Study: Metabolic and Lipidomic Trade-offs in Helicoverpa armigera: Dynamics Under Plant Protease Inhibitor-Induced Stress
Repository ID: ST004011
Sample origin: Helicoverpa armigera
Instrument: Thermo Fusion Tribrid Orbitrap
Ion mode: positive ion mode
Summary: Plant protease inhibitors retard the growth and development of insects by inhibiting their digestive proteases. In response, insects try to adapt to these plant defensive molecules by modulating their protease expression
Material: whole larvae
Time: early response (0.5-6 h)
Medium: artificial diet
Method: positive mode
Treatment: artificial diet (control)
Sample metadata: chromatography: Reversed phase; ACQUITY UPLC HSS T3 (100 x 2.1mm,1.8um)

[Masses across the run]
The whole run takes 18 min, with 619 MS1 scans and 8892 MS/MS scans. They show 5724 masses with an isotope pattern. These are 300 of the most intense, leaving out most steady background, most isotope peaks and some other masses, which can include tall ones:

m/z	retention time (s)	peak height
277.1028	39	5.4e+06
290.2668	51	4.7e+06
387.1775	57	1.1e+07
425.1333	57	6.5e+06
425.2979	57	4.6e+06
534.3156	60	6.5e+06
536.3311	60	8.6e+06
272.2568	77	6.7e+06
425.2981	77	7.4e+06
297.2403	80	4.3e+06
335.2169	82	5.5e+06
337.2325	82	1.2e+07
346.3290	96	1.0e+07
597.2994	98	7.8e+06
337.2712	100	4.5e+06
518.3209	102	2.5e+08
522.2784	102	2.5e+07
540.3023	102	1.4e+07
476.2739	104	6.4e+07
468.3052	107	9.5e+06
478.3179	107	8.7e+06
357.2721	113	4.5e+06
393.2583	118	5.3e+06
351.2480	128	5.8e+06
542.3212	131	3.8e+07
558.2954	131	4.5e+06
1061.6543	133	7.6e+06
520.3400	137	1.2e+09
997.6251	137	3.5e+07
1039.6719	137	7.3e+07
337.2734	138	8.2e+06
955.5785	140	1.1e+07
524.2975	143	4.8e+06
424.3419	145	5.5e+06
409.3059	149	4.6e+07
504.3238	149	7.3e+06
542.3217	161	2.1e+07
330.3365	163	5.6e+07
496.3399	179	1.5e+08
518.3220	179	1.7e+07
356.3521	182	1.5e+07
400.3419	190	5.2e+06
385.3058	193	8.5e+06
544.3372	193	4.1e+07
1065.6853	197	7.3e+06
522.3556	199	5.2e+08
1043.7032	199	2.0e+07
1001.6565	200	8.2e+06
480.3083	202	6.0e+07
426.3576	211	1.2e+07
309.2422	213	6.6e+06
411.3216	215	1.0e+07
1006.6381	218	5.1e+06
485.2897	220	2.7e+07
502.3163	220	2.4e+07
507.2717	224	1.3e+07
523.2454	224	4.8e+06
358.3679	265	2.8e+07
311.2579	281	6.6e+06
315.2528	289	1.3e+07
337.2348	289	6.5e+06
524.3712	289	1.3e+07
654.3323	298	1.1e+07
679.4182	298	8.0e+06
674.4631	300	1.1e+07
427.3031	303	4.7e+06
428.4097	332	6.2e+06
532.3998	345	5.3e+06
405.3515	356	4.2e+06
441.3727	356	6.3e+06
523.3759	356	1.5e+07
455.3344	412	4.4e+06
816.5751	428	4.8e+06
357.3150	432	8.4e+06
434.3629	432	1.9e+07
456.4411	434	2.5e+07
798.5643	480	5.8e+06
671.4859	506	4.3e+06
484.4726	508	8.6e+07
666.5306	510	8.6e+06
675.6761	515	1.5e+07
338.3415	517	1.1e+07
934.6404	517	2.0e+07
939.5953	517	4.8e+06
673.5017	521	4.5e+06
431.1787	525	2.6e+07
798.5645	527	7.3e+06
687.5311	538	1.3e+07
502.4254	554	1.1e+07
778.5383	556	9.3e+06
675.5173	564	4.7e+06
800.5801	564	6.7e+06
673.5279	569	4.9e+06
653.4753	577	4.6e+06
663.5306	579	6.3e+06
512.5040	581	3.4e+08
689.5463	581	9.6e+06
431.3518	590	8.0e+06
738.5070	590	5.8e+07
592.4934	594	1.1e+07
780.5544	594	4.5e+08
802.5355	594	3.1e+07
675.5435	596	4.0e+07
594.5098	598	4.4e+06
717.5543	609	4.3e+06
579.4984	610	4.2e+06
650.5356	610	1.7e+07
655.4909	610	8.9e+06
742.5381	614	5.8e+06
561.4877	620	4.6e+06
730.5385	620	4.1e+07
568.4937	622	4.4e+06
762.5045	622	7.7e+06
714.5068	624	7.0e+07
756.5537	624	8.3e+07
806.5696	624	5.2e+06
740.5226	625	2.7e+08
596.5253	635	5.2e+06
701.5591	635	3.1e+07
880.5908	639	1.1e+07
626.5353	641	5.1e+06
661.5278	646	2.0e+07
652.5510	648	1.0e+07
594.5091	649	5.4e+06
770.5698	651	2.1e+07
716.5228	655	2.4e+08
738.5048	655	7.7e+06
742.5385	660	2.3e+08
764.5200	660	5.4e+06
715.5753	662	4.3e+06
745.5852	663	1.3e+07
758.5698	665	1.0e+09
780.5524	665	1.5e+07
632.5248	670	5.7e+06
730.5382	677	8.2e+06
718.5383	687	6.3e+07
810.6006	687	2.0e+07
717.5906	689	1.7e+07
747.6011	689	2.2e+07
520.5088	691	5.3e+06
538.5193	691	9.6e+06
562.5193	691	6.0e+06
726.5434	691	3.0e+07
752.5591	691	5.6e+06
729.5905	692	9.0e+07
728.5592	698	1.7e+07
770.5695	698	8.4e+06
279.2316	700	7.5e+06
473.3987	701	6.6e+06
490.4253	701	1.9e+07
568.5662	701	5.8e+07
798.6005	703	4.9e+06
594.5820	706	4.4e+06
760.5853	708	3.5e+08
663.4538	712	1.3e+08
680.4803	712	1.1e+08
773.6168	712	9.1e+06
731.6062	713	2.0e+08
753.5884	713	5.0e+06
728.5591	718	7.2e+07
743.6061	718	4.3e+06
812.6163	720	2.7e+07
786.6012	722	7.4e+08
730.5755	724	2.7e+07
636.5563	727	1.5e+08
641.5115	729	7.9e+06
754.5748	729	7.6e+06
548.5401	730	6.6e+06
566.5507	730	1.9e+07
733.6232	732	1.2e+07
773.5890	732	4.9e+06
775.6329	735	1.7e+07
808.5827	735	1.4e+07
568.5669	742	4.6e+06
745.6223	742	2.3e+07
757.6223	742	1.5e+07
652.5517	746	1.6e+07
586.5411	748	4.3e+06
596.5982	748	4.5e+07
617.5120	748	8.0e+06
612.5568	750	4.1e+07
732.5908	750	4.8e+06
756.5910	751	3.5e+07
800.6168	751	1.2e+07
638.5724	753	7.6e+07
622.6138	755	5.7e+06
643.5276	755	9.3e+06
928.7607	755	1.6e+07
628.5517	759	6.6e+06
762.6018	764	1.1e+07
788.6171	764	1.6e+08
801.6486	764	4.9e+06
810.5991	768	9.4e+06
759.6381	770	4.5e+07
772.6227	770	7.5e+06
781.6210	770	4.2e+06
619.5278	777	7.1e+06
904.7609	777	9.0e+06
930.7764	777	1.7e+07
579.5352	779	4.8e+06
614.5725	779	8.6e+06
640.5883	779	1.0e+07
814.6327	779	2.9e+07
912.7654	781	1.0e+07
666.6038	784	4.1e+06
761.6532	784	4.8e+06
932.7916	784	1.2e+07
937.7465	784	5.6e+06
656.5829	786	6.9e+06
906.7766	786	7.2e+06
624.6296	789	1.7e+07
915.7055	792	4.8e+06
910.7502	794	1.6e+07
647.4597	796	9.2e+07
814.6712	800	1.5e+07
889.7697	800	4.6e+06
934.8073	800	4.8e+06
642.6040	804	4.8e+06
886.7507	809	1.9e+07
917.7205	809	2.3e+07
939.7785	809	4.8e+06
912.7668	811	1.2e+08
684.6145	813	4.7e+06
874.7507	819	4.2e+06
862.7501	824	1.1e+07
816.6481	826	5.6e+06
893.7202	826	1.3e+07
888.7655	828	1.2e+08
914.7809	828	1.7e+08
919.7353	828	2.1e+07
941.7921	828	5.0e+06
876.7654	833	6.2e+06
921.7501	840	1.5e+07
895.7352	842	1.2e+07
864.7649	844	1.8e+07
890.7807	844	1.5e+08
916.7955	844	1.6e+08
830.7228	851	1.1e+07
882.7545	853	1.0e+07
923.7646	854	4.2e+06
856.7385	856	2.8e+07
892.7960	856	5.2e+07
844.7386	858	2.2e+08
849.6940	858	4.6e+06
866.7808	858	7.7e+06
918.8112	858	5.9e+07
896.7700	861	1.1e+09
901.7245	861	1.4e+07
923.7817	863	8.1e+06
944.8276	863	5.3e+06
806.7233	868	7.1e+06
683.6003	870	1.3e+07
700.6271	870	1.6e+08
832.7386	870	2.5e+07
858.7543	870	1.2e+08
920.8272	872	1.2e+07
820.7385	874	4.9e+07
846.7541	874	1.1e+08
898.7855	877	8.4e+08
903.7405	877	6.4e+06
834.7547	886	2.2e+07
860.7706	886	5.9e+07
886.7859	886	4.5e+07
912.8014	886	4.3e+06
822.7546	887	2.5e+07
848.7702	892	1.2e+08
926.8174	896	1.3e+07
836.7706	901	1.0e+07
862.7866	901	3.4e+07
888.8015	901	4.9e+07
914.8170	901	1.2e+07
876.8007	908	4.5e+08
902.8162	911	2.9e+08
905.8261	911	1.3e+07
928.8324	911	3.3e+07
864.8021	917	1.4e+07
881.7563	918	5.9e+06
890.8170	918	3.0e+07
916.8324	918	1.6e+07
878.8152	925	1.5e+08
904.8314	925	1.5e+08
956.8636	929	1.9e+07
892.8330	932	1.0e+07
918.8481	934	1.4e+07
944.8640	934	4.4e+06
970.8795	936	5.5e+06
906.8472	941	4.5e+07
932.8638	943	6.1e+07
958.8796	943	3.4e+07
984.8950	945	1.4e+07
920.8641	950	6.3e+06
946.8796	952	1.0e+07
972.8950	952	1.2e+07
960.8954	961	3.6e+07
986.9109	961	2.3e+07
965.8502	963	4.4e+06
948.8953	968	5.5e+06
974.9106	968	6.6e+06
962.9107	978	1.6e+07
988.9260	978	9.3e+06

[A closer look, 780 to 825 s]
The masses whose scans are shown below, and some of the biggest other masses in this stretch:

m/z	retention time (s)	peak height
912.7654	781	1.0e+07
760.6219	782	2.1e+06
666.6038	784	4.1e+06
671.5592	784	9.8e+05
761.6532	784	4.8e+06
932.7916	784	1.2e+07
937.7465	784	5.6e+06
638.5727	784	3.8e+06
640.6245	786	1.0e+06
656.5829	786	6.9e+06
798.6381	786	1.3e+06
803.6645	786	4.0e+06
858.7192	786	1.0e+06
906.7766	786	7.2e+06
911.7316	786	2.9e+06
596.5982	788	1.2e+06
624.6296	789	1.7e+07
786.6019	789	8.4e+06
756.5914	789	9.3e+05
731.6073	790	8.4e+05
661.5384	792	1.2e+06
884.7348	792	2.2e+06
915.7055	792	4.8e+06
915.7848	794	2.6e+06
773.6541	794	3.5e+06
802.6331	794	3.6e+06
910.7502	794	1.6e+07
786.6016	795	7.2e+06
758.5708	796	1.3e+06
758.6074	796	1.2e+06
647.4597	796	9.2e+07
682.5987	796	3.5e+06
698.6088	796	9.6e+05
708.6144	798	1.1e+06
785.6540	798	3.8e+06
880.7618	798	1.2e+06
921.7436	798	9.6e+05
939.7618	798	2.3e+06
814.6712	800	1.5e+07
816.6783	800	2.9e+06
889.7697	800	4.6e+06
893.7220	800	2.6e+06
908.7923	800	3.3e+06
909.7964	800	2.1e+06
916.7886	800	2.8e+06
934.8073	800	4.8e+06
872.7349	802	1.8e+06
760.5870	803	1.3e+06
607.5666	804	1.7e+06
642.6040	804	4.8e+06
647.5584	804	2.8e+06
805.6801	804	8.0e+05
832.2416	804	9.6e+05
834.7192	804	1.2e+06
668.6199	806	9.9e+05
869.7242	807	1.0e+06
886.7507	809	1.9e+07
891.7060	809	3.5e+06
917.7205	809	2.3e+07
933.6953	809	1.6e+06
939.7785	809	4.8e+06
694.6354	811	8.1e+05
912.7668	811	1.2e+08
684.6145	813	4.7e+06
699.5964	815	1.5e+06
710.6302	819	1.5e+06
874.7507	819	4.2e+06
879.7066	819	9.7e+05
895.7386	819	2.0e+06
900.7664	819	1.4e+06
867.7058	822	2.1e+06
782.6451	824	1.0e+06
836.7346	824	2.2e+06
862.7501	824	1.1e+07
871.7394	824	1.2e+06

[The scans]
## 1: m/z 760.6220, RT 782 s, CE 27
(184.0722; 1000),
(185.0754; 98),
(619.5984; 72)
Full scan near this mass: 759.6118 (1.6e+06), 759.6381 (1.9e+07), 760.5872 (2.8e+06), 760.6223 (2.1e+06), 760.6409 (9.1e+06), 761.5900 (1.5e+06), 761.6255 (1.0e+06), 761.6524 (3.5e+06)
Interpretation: Ion formula C43H87NO7P+; adduct and structure open. (p = 1.00).
Peaks: 619.5984: C41H79O3+; 184.0722: C5H15NO4P+

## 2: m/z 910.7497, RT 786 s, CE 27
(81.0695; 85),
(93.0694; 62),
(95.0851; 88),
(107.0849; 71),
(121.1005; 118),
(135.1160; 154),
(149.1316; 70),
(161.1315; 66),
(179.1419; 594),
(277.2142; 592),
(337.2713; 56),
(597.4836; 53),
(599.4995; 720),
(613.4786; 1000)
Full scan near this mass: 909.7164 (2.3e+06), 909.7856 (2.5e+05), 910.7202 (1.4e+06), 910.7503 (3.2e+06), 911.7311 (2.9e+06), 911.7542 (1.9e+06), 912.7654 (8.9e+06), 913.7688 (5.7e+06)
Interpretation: Tentative composition C57H100NO7+.
Peaks: 613.4786: C39H65O5+; 599.4995: C39H67O4+; 597.4836: C39H65O4+; 337.2713: C21H37O3+; 277.2142: C18H29O2+; 179.1419: C12H19O+; 161.1315: C12H17+; 149.1316: C11H17+; 135.1160: C10H15+; 121.1005: C9H13+; 107.0849: C8H11+; 95.0851: C7H11+; 93.0694: C7H9+; 81.0695: C6H9+

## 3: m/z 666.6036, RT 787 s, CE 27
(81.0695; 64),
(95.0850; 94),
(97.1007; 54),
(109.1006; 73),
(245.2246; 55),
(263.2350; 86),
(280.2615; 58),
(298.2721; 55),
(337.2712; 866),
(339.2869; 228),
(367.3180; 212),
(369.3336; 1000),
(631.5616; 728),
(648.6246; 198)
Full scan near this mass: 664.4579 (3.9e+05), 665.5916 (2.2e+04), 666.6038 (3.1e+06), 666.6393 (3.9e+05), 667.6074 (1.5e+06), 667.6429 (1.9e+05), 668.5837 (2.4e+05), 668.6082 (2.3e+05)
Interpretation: diacylglycerol; DG 18:2_20:0; C41H76O5; [M+NH4]+.
Peaks: 631.5616: C41H75O4+; 369.3336: C23H45O3+; 367.3180: C23H43O3+; 339.2869: C21H39O3+; 337.2712: C21H37O3+; 298.2721: C18H36NO2+; 280.2615: C18H34NO+; 263.2350: C18H31O+; 245.2246: C18H29+; 109.1006: C8H13+; 97.1007: C7H13+; 95.0850: C7H11+; 81.0695: C6H9+

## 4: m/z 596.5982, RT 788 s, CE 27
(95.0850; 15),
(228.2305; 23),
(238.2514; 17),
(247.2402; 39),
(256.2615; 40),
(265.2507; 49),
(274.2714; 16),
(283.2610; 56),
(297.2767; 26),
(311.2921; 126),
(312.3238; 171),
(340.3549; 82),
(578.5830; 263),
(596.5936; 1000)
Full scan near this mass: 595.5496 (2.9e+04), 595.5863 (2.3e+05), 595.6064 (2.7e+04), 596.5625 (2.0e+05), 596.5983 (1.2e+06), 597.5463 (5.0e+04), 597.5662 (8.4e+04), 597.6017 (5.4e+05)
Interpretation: Ion C38H78NO3+, likely [M+H]+ of C38H77NO3; structure open. (p = 0.99).
Peaks: 596.5936: precursor; 578.5830: C38H76NO2+; 340.3549: C22H46NO+; 312.3238: C20H42NO+; 311.2921: C20H39O2+; 297.2767: C19H37O2+; 283.2610: C18H35O2+; 274.2714: C16H36NO2+; 265.2507: C18H33O+; 256.2615: C16H34NO+; 247.2402: C18H31+; 238.2514: C16H32N+; 228.2305: C14H30NO+; 95.0850: C7H11+

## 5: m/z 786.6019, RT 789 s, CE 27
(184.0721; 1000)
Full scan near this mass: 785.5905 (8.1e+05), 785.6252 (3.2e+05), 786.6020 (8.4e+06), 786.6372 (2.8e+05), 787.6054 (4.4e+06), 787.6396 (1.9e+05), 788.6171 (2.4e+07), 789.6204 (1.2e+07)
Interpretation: Ion formula C44H85NO8P+; adduct and structure open. (p = 1.00).
Peaks: 184.0721: C5H15NO4P+

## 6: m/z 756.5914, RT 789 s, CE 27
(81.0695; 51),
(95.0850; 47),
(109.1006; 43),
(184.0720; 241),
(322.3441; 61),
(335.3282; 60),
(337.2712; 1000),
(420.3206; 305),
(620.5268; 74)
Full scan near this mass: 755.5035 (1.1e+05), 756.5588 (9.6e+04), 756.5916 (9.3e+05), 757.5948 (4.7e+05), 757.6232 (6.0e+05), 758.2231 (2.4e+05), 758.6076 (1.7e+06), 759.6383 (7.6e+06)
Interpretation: Ion formula C43H83NO7P+; adduct and structure open. (p = 1.00). Likely class: Glycerophospholipids.
Peaks: 420.3206: C22H47NO4P+; 337.2712: C21H37O3+; 335.3282: C23H43O+; 322.3441: C22H44N+; 184.0720: C5H15NO4P+; 109.1006: C8H13+; 95.0850: C7H11+; 81.0695: C6H9+

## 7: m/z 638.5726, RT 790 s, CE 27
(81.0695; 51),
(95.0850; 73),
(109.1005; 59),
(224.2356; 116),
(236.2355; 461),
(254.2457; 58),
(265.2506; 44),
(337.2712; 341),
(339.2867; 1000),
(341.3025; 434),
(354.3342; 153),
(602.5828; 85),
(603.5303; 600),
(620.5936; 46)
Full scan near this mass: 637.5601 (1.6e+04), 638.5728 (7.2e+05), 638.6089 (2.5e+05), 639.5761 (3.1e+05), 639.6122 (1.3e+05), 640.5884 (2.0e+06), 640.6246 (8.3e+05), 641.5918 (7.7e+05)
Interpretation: Ion formula C39H76NO5+; adduct and structure open. (p = 1.00). Likely class: Glycerolipids.
Peaks: 603.5303: C39H71O4+; 354.3342: C22H44NO2+; 341.3025: C21H41O3+; 339.2867: C21H39O3+; 337.2712: C21H37O3+; 265.2506: C18H33O+; 254.2457: C16H32NO+; 236.2355: C16H30N+; 224.2356: C15H30N+; 109.1005: C8H13+; 95.0850: C7H11+; 81.0695: C6H9+

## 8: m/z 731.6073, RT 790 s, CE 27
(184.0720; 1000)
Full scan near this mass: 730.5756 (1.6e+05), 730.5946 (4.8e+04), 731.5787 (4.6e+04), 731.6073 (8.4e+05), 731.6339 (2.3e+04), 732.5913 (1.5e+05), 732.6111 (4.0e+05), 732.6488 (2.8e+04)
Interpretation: Level 3: SM 36:1;O2 | C41H83N2O6P | [M+H]+.
Peaks: 184.0720: C5H15NO4P+

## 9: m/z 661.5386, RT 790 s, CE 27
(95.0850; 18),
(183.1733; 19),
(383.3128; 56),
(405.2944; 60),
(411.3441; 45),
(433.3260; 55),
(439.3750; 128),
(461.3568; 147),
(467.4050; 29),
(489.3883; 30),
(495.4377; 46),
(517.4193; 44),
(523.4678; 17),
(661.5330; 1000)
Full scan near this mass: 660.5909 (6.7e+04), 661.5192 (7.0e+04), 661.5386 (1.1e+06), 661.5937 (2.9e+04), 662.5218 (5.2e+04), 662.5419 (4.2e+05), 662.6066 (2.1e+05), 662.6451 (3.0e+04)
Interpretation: Ion C39H74NaO6+, likely [M+Na]+ of C39H74O6; structure open. (p = 0.97).
Peaks: 661.5330: precursor; 517.4193: C31H58NaO4+; 495.4377: C31H59O4+; 489.3883: C29H54NaO4+; 461.3568: C27H50NaO4+; 439.3750: C27H51O4+; 433.3260: C25H46NaO4+; 411.3441: C25H47O4+; 405.2944: C23H42NaO4+; 383.3128: C23H43O4+; 183.1733: C12H23O+; 95.0850: C7H11+

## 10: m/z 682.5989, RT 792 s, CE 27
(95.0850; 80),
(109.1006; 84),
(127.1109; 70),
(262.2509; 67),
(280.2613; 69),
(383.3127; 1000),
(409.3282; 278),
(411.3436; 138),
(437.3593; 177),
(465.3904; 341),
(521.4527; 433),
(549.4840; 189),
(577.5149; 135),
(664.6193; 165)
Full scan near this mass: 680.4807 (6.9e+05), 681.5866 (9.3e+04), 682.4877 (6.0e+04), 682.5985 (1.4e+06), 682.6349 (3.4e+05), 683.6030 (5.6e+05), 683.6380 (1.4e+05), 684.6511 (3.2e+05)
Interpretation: Lipid: TG 38:1 (C41H76O6, [M+NH4]+).
Peaks: 577.5149: C37H69O4+; 549.4840: C35H65O4+; 521.4527: C33H61O4+; 465.3904: C29H53O4+; 437.3593: C27H49O4+; 411.3436: C25H47O4+; 409.3282: C25H45O4+; 383.3127: C23H43O4+; 280.2613: C18H34NO+; 262.2509: C18H32N+; 127.1109: C8H15O+; 109.1006: C8H13+; 95.0850: C7H11+

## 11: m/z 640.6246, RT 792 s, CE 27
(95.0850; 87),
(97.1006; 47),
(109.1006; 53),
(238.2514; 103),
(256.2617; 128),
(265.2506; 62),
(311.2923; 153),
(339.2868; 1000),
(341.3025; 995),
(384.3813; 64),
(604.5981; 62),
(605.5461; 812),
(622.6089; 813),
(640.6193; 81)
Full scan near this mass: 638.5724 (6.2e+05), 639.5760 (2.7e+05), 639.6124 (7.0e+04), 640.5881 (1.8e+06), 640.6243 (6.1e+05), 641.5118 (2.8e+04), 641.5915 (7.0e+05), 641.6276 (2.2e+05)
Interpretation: Ion formula C40H82NO4+; adduct and structure open. (p = 0.97). Likely class: Glycerolipids.
Peaks: 640.6193: precursor; 622.6089: C40H80NO3+; 604.5981: C40H78NO2+; 384.3813: C24H50NO2+; 341.3025: C21H41O3+; 339.2868: C21H39O3+; 311.2923: C20H39O2+; 265.2506: C18H33O+; 256.2617: C16H34NO+; 238.2514: C16H32N+; 109.1006: C8H13+; 97.1006: C7H13+; 95.0850: C7H11+

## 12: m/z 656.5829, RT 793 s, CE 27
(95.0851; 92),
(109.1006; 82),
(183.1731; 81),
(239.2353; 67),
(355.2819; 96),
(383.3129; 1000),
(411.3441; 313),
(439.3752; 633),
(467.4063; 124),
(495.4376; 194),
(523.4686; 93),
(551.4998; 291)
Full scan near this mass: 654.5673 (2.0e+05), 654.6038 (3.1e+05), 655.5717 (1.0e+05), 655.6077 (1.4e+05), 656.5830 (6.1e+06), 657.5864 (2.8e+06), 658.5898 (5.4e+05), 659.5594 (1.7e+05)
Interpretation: Lipid: TG 36:0 (C39H74O6, [M+NH4]+).
Peaks: 551.4998: C35H67O4+; 523.4686: C33H63O4+; 495.4376: C31H59O4+; 467.4063: C29H55O4+; 439.3752: C27H51O4+; 411.3441: C25H47O4+; 383.3129: C23H43O4+; 355.2819: C21H39O4+; 239.2353: C16H31O+; 183.1731: C12H23O+; 109.1006: C8H13+; 95.0851: C7H11+

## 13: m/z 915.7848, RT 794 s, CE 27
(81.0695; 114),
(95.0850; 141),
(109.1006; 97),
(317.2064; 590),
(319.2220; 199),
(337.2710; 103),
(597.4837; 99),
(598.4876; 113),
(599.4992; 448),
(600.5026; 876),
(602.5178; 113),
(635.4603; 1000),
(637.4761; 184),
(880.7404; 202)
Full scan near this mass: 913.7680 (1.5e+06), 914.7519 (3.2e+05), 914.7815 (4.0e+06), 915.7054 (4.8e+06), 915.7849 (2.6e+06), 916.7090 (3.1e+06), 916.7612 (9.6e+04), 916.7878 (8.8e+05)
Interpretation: Tentative composition C57H104NO7+. What was isolated is the M+1 isotope of that ion. The spectrum may be mixed.

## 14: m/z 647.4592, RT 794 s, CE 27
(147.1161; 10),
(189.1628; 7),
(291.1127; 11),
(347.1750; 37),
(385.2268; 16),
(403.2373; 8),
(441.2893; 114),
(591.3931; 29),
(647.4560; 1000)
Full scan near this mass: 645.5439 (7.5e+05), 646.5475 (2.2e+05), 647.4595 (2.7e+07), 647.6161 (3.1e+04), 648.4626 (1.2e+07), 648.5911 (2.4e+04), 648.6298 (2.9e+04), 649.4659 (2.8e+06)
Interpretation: Ion C42H64O3P+, likely [M+H]+ of C42H63O3P; structure open. (p = 0.96).
Ranked candidates for C42H63O3P [M+H]+: Irgafos 168, CC(C)(C)c1ccc(OP(Oc2ccc(C(C)(C)C)cc2C(C)(C)C)Oc2ccc(C(C)(C)C)cc2C(C)(C)C)c(C(C)(C)C)c1 0.42; tris(3,5-ditert-butylphenyl) phosphite, CC(C)(C)c1cc(OP(Oc2cc(C(C)(C)C)cc(C(C)(C)C)c2)Oc2cc(C(C)(C)C)cc(C(C)(C)C)c2)cc(C(C)(C)C)c1 0.03; something else 0.55
Peaks: 647.4560: precursor; 591.3931: C38H56O3P+; 403.2373: C24H36O3P+; 347.1750: C20H28O3P+; 291.1127: C16H20O3P+; 189.1628: C14H21+; 147.1161: C11H15+

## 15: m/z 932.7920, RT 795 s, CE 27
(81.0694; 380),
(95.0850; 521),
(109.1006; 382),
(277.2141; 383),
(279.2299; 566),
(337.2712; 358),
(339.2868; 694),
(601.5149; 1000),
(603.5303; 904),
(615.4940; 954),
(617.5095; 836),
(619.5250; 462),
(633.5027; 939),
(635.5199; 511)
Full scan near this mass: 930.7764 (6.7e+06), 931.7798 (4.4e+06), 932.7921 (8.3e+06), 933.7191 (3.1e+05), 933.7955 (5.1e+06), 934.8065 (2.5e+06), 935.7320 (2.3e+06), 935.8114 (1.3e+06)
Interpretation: Tentative composition C57H106NO8+.
Peaks: 635.5199: C39H71O6+; 633.5027: C39H69O6+; 619.5250: C39H71O5+; 617.5095: C39H69O5+; 615.4940: C39H67O5+; 603.5303: C39H71O4+; 601.5149: C39H69O4+; 339.2868: C21H39O3+; 337.2712: C21H37O3+; 279.2299: C18H31O2+; 277.2141: C18H29O2+; 109.1006: C8H13+; 95.0850: C7H11+; 81.0694: C6H9+

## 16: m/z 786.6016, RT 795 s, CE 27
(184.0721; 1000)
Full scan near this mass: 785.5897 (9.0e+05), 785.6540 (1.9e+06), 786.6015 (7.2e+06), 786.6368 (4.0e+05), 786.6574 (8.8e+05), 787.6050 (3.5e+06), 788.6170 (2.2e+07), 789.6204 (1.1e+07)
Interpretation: Ion formula C44H85NO8P+; adduct and structure open. (p = 1.00).
Peaks: 184.0721: C5H15NO4P+

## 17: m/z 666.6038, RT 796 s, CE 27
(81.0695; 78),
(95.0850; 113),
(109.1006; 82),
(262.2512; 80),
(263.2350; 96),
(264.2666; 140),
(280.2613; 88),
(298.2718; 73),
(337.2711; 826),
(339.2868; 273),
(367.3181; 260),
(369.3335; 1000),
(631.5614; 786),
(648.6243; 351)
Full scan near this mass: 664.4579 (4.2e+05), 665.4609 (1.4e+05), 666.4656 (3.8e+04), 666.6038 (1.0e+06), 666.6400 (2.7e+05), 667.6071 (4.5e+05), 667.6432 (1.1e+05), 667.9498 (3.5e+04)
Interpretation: The fragments point to diacylglycerol: DG 18:2_20:0, C41H76O5, [M+NH4]+.
Peaks: 631.5614: C41H75O4+; 369.3335: C23H45O3+; 367.3181: C23H43O3+; 339.2868: C21H39O3+; 337.2711: C21H37O3+; 298.2718: C18H36NO2+; 280.2613: C18H34NO+; 264.2666: C18H34N+; 263.2350: C18H31O+; 262.2512: C18H32N+; 109.1006: C8H13+; 95.0850: C7H11+; 81.0695: C6H9+

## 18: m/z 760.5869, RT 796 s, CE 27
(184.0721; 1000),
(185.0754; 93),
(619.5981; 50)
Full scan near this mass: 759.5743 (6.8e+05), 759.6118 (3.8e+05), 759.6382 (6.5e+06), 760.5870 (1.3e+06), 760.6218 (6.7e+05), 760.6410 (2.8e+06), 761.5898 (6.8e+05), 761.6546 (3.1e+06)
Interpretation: Ion C42H83NO8P+, likely [M+H]+ of C42H82NO8P; structure open. (p = 0.93).
Peaks: 619.5981: C41H79O3+; 184.0721: C5H15NO4P+

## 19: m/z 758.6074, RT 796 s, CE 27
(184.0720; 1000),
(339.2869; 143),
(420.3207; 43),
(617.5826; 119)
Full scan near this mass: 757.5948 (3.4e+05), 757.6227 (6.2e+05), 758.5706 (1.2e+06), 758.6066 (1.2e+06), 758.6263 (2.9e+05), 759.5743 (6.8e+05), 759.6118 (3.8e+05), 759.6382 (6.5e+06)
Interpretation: Ion formula C43H85NO7P+; adduct and structure open. (p = 0.99).
Peaks: 617.5826: C41H77O3+; 420.3207: C22H47NO4P+; 339.2869: C21H39O3+; 184.0720: C5H15NO4P+

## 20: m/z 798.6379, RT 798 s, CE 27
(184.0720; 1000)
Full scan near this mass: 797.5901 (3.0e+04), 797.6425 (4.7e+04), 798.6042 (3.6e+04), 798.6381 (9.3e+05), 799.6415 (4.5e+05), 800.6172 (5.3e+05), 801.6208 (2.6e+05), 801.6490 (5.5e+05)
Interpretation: Ion C46H89NO7P+, likely [M+H]+ of C46H88NO7P; structure open. (p = 0.99).
Peaks: 184.0720: C5H15NO4P+

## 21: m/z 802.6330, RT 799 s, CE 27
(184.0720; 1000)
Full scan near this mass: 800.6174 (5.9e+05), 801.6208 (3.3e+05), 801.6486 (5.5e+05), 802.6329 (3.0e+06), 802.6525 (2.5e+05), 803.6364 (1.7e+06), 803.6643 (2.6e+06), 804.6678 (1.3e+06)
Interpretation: [M+H]+ of PC 37:1, C45H88NO8P (rule-based lipid annotation).
Peaks: 184.0720: C5H15NO4P+

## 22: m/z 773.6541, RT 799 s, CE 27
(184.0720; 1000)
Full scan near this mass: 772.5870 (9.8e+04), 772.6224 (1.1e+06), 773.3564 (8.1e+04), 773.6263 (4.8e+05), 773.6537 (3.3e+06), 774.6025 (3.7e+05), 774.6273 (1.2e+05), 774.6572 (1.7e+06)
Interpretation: [M+H]+ of SM 39:1;O2, C44H89N2O6P. (p = 0.97).
Peaks: 184.0720: C5H15NO4P+

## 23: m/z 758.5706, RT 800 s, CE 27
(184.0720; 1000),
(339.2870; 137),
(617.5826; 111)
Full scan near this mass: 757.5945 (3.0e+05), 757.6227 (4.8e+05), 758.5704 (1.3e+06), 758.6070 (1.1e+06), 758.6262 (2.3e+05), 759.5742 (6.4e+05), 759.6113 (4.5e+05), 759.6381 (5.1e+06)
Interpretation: [M+H]+ of PC 34:2, C42H80NO8P. (p = 0.97).
Peaks: 617.5826: C41H77O3+; 339.2870: C21H39O3+; 184.0720: C5H15NO4P+

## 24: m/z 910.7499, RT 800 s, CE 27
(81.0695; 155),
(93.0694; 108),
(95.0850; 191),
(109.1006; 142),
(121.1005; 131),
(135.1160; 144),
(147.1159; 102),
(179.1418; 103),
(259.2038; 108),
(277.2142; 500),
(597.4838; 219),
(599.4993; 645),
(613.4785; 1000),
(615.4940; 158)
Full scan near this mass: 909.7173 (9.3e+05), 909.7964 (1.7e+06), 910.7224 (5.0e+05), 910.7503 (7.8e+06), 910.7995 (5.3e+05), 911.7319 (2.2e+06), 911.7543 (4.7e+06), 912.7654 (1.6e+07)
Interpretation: Level 3: C57H96O7 | [M+NH4]+ | TG 54:7;O or isomer.
Peaks: 615.4940: C39H67O5+; 613.4785: C39H65O5+; 599.4993: C39H67O4+; 597.4838: C39H65O4+; 277.2142: C18H29O2+; 259.2038: C18H27O+; 147.1159: C11H15+; 135.1160: C10H15+; 121.1005: C9H13+; 109.1006: C8H13+

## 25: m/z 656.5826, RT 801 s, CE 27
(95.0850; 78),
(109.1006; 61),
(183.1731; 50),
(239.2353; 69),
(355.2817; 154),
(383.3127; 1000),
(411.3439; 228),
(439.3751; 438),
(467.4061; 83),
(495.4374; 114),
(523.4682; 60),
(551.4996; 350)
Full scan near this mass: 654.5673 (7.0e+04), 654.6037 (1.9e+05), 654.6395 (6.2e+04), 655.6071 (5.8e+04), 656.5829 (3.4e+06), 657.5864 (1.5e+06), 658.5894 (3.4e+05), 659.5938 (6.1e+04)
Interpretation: [M+NH4]+ of TG 36:0, C39H74O6 (rule-based lipid annotation). Only the total of carbons and double bonds is known.
Peaks: 551.4996: C35H67O4+; 523.4682: C33H63O4+; 495.4374: C31H59O4+; 467.4061: C29H55O4+; 439.3751: C27H51O4+; 411.3439: C25H47O4+; 383.3127: C23H43O4+; 355.2817: C21H39O4+; 239.2353: C16H31O+; 183.1731: C12H23O+; 109.1006: C8H13+; 95.0850: C7H11+

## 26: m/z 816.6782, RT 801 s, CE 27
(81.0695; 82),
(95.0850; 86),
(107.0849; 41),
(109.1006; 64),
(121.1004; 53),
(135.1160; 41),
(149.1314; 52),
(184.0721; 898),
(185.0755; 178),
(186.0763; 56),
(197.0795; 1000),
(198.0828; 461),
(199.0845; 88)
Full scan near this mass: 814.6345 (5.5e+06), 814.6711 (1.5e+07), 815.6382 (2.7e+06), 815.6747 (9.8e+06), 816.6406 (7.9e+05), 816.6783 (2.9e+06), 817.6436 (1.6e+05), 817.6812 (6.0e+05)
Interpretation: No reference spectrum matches. Formula: undetermined. By mass alone: 149.1314 C11H17+, 121.1004 C9H13+, 109.1006 C8H13+, 95.0850 C7H11+, 81.0695 C6H9+.

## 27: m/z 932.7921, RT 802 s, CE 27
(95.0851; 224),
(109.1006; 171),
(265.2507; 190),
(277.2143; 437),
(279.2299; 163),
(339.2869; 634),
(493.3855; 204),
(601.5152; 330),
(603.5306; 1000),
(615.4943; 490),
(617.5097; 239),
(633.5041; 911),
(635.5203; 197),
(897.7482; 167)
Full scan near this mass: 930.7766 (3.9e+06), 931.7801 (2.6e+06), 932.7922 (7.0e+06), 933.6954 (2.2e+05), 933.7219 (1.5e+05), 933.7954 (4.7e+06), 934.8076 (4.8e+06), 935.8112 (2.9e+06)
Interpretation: Tentative composition C57H106NO8+.
Peaks: 897.7482: C57H101O7+; 635.5203: C39H71O6+; 633.5041: C39H69O6+; 617.5097: C39H69O5+; 615.4943: C39H67O5+; 603.5306: C39H71O4+; 601.5152: C39H69O4+; 493.3855: C30H53O5+; 339.2869: C21H39O3+; 279.2299: C18H31O2+; 277.2143: C18H29O2+; 265.2507: C18H33O+; 109.1006: C8H13+; 95.0851: C7H11+

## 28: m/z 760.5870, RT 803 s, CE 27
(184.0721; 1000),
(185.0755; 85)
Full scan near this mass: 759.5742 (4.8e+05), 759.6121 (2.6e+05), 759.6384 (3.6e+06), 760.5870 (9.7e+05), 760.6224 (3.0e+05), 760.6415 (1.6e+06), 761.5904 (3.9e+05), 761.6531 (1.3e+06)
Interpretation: Ion C42H83NO8P+, likely [M+H]+ of C42H82NO8P; structure open. (p = 0.93).
Peaks: 184.0721: C5H15NO4P+

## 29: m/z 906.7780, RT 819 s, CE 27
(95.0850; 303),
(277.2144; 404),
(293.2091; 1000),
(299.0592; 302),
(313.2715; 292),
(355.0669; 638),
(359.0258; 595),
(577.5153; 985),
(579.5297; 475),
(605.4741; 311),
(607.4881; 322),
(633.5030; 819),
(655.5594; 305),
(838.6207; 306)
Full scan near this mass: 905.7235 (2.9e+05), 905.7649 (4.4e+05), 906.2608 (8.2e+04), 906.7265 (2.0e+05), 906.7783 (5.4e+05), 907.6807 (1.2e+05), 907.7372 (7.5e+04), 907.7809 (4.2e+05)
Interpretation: Tentative composition C55H104NO8+. (p = 0.86). Likely class: Glycerolipids. A better scan would help confirm this.
Peaks: 633.5030: C39H69O6+; 607.4881: C37H67O6+; 605.4741: C37H65O6+; 579.5297: C37H71O4+; 577.5153: C37H69O4+; 313.2715: C19H37O3+; 293.2091: C18H29O3+; 277.2144: C18H29O2+; 95.0850: C7H11+

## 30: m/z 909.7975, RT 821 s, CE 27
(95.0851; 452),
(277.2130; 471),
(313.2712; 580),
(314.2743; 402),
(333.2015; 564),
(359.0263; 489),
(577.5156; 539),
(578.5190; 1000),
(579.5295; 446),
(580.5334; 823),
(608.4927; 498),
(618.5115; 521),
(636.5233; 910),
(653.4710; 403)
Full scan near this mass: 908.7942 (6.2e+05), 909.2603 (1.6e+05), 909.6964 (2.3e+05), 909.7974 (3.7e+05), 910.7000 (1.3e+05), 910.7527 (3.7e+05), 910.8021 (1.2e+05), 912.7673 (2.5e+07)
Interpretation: Tentative composition C55H106NO8+. What was isolated is the M+1 isotope of that ion. The spectrum may be mixed.

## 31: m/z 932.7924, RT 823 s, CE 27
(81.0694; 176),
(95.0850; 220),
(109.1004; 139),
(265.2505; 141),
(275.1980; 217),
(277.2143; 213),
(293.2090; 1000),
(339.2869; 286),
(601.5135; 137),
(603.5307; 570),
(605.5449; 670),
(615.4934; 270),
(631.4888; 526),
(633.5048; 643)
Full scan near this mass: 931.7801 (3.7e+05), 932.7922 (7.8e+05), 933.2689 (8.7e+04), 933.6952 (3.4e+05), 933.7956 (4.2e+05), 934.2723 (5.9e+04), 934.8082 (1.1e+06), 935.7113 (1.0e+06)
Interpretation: Tentative composition C57H106NO8+.
Peaks: 633.5048: C39H69O6+; 631.4888: C39H67O6+; 615.4934: C39H67O5+; 605.5449: C39H73O4+; 603.5307: C39H71O4+; 601.5135: C39H69O4+; 339.2869: C21H39O3+; 293.2090: C18H29O3+; 277.2143: C18H29O2+; 275.1980: C18H27O2+; 265.2505: C18H33O+; 109.1004: C8H13+; 95.0850: C7H11+; 81.0694: C6H9+

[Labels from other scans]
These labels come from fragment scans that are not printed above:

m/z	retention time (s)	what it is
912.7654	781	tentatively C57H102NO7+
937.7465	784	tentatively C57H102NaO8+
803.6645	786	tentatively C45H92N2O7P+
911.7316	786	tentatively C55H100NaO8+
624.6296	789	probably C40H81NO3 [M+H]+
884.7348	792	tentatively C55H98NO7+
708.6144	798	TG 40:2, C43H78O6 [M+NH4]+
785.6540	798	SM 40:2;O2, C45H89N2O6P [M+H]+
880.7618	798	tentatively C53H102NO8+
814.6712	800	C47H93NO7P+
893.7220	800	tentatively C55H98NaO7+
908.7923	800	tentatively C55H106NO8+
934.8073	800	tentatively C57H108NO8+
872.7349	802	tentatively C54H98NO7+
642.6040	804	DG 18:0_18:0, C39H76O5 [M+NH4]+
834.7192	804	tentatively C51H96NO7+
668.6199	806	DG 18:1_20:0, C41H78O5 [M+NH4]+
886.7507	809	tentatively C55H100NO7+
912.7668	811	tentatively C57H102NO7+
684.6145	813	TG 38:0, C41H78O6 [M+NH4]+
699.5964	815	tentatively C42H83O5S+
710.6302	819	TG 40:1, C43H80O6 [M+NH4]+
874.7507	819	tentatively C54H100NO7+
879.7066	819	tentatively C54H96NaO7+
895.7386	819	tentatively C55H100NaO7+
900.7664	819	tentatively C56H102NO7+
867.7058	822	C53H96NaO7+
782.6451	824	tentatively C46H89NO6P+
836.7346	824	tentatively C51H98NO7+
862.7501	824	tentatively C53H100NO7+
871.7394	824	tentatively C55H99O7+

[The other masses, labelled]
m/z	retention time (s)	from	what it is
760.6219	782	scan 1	C43H87NO7P+
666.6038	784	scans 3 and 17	DG 18:2_20:0, C41H76O5 [M+NH4]+
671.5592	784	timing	probably [M+Na]+ of the molecule that gives 666.6038 (DG 18:2_20:0)
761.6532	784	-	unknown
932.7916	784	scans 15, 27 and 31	tentatively C57H106NO8+
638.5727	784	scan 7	C39H76NO5+
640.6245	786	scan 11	C40H82NO4+
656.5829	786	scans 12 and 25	TG 36:0, C39H74O6 [M+NH4]+
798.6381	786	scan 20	probably C46H88NO7P [M+H]+
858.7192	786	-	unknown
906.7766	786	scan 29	tentatively C55H104NO8+
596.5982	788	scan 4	probably C38H77NO3 [M+H]+
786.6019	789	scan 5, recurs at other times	C44H85NO8P+ (perhaps background, or a peak's tail)
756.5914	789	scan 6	C43H83NO7P+
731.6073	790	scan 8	SM 36:1;O2, C41H83N2O6P [M+H]+
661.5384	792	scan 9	probably C39H74O6 [M+Na]+
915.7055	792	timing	probably [M+Na]+ of the molecule that gives 910.7502 (tentatively TG 54:7;O or an isomer)
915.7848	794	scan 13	perhaps an isotope peak of C57H104NO7+
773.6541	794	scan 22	SM 39:1;O2, C44H89N2O6P [M+H]+
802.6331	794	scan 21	PC 37:1, C45H88NO8P [M+H]+
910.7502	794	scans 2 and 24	tentatively TG 54:7;O or an isomer, C57H96O7 [M+NH4]+
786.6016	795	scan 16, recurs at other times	C44H85NO8P+ (perhaps background, or a peak's tail)
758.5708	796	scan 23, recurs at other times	PC 34:2, C42H80NO8P [M+H]+ (perhaps background, or a peak's tail)
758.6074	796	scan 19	C43H85NO7P+
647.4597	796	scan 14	probably C42H63O3P [M+H]+
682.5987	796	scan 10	TG 38:1, C41H76O6 [M+NH4]+
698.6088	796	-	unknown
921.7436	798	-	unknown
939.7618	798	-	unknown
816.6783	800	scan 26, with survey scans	probably an isotope peak of 814.6712
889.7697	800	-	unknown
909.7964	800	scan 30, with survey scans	probably an isotope peak of 908.7923
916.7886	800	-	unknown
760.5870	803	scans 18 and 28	probably C42H82NO8P [M+H]+
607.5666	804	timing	probably [M+H-H2O]+ of the molecule that gives 642.6040 (DG 18:0_18:0)
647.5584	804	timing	probably [M+Na]+ of the molecule that gives 642.6040 (DG 18:0_18:0)
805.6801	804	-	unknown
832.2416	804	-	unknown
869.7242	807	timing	probably [M+H]+ of the molecule that gives 886.7507 (tentatively C55H96O7)
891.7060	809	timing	probably [M+Na]+ of the molecule that gives 886.7507 (tentatively C55H96O7)
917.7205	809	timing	probably [M+Na]+ of the molecule that gives 912.7668 (tentatively C57H98O7)
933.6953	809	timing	probably [M+K]+ of the molecule that gives 912.7668 (tentatively C57H98O7)
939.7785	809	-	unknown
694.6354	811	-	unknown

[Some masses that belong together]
- At 784 s, 2 masses probably come from one molecule, DG 18:2_20:0 (C41H76O5): 666.6038 [M+NH4]+ and 671.5592 [M+Na]+.
- At 794 s, 2 masses probably come from one molecule, tentatively TG 54:7;O or an isomer (C57H96O7): 910.7502 [M+NH4]+ and 915.7055 [M+Na]+.
- At 804 s, 3 masses probably come from one molecule, DG 18:0_18:0 (C39H76O5): 642.6040 [M+NH4]+, 647.5584 [M+Na]+ and 607.5666 [M+H-H2O]+.
- At 809 s, 3 masses probably come from one molecule, C55H96O7: 886.7507 [M+NH4]+, 869.7242 [M+H]+ and 891.7060 [M+Na]+.
- At 811 s, 3 masses probably come from one molecule, C57H98O7: 912.7668 [M+NH4]+, 917.7205 [M+Na]+ and 933.6953 [M+K]+.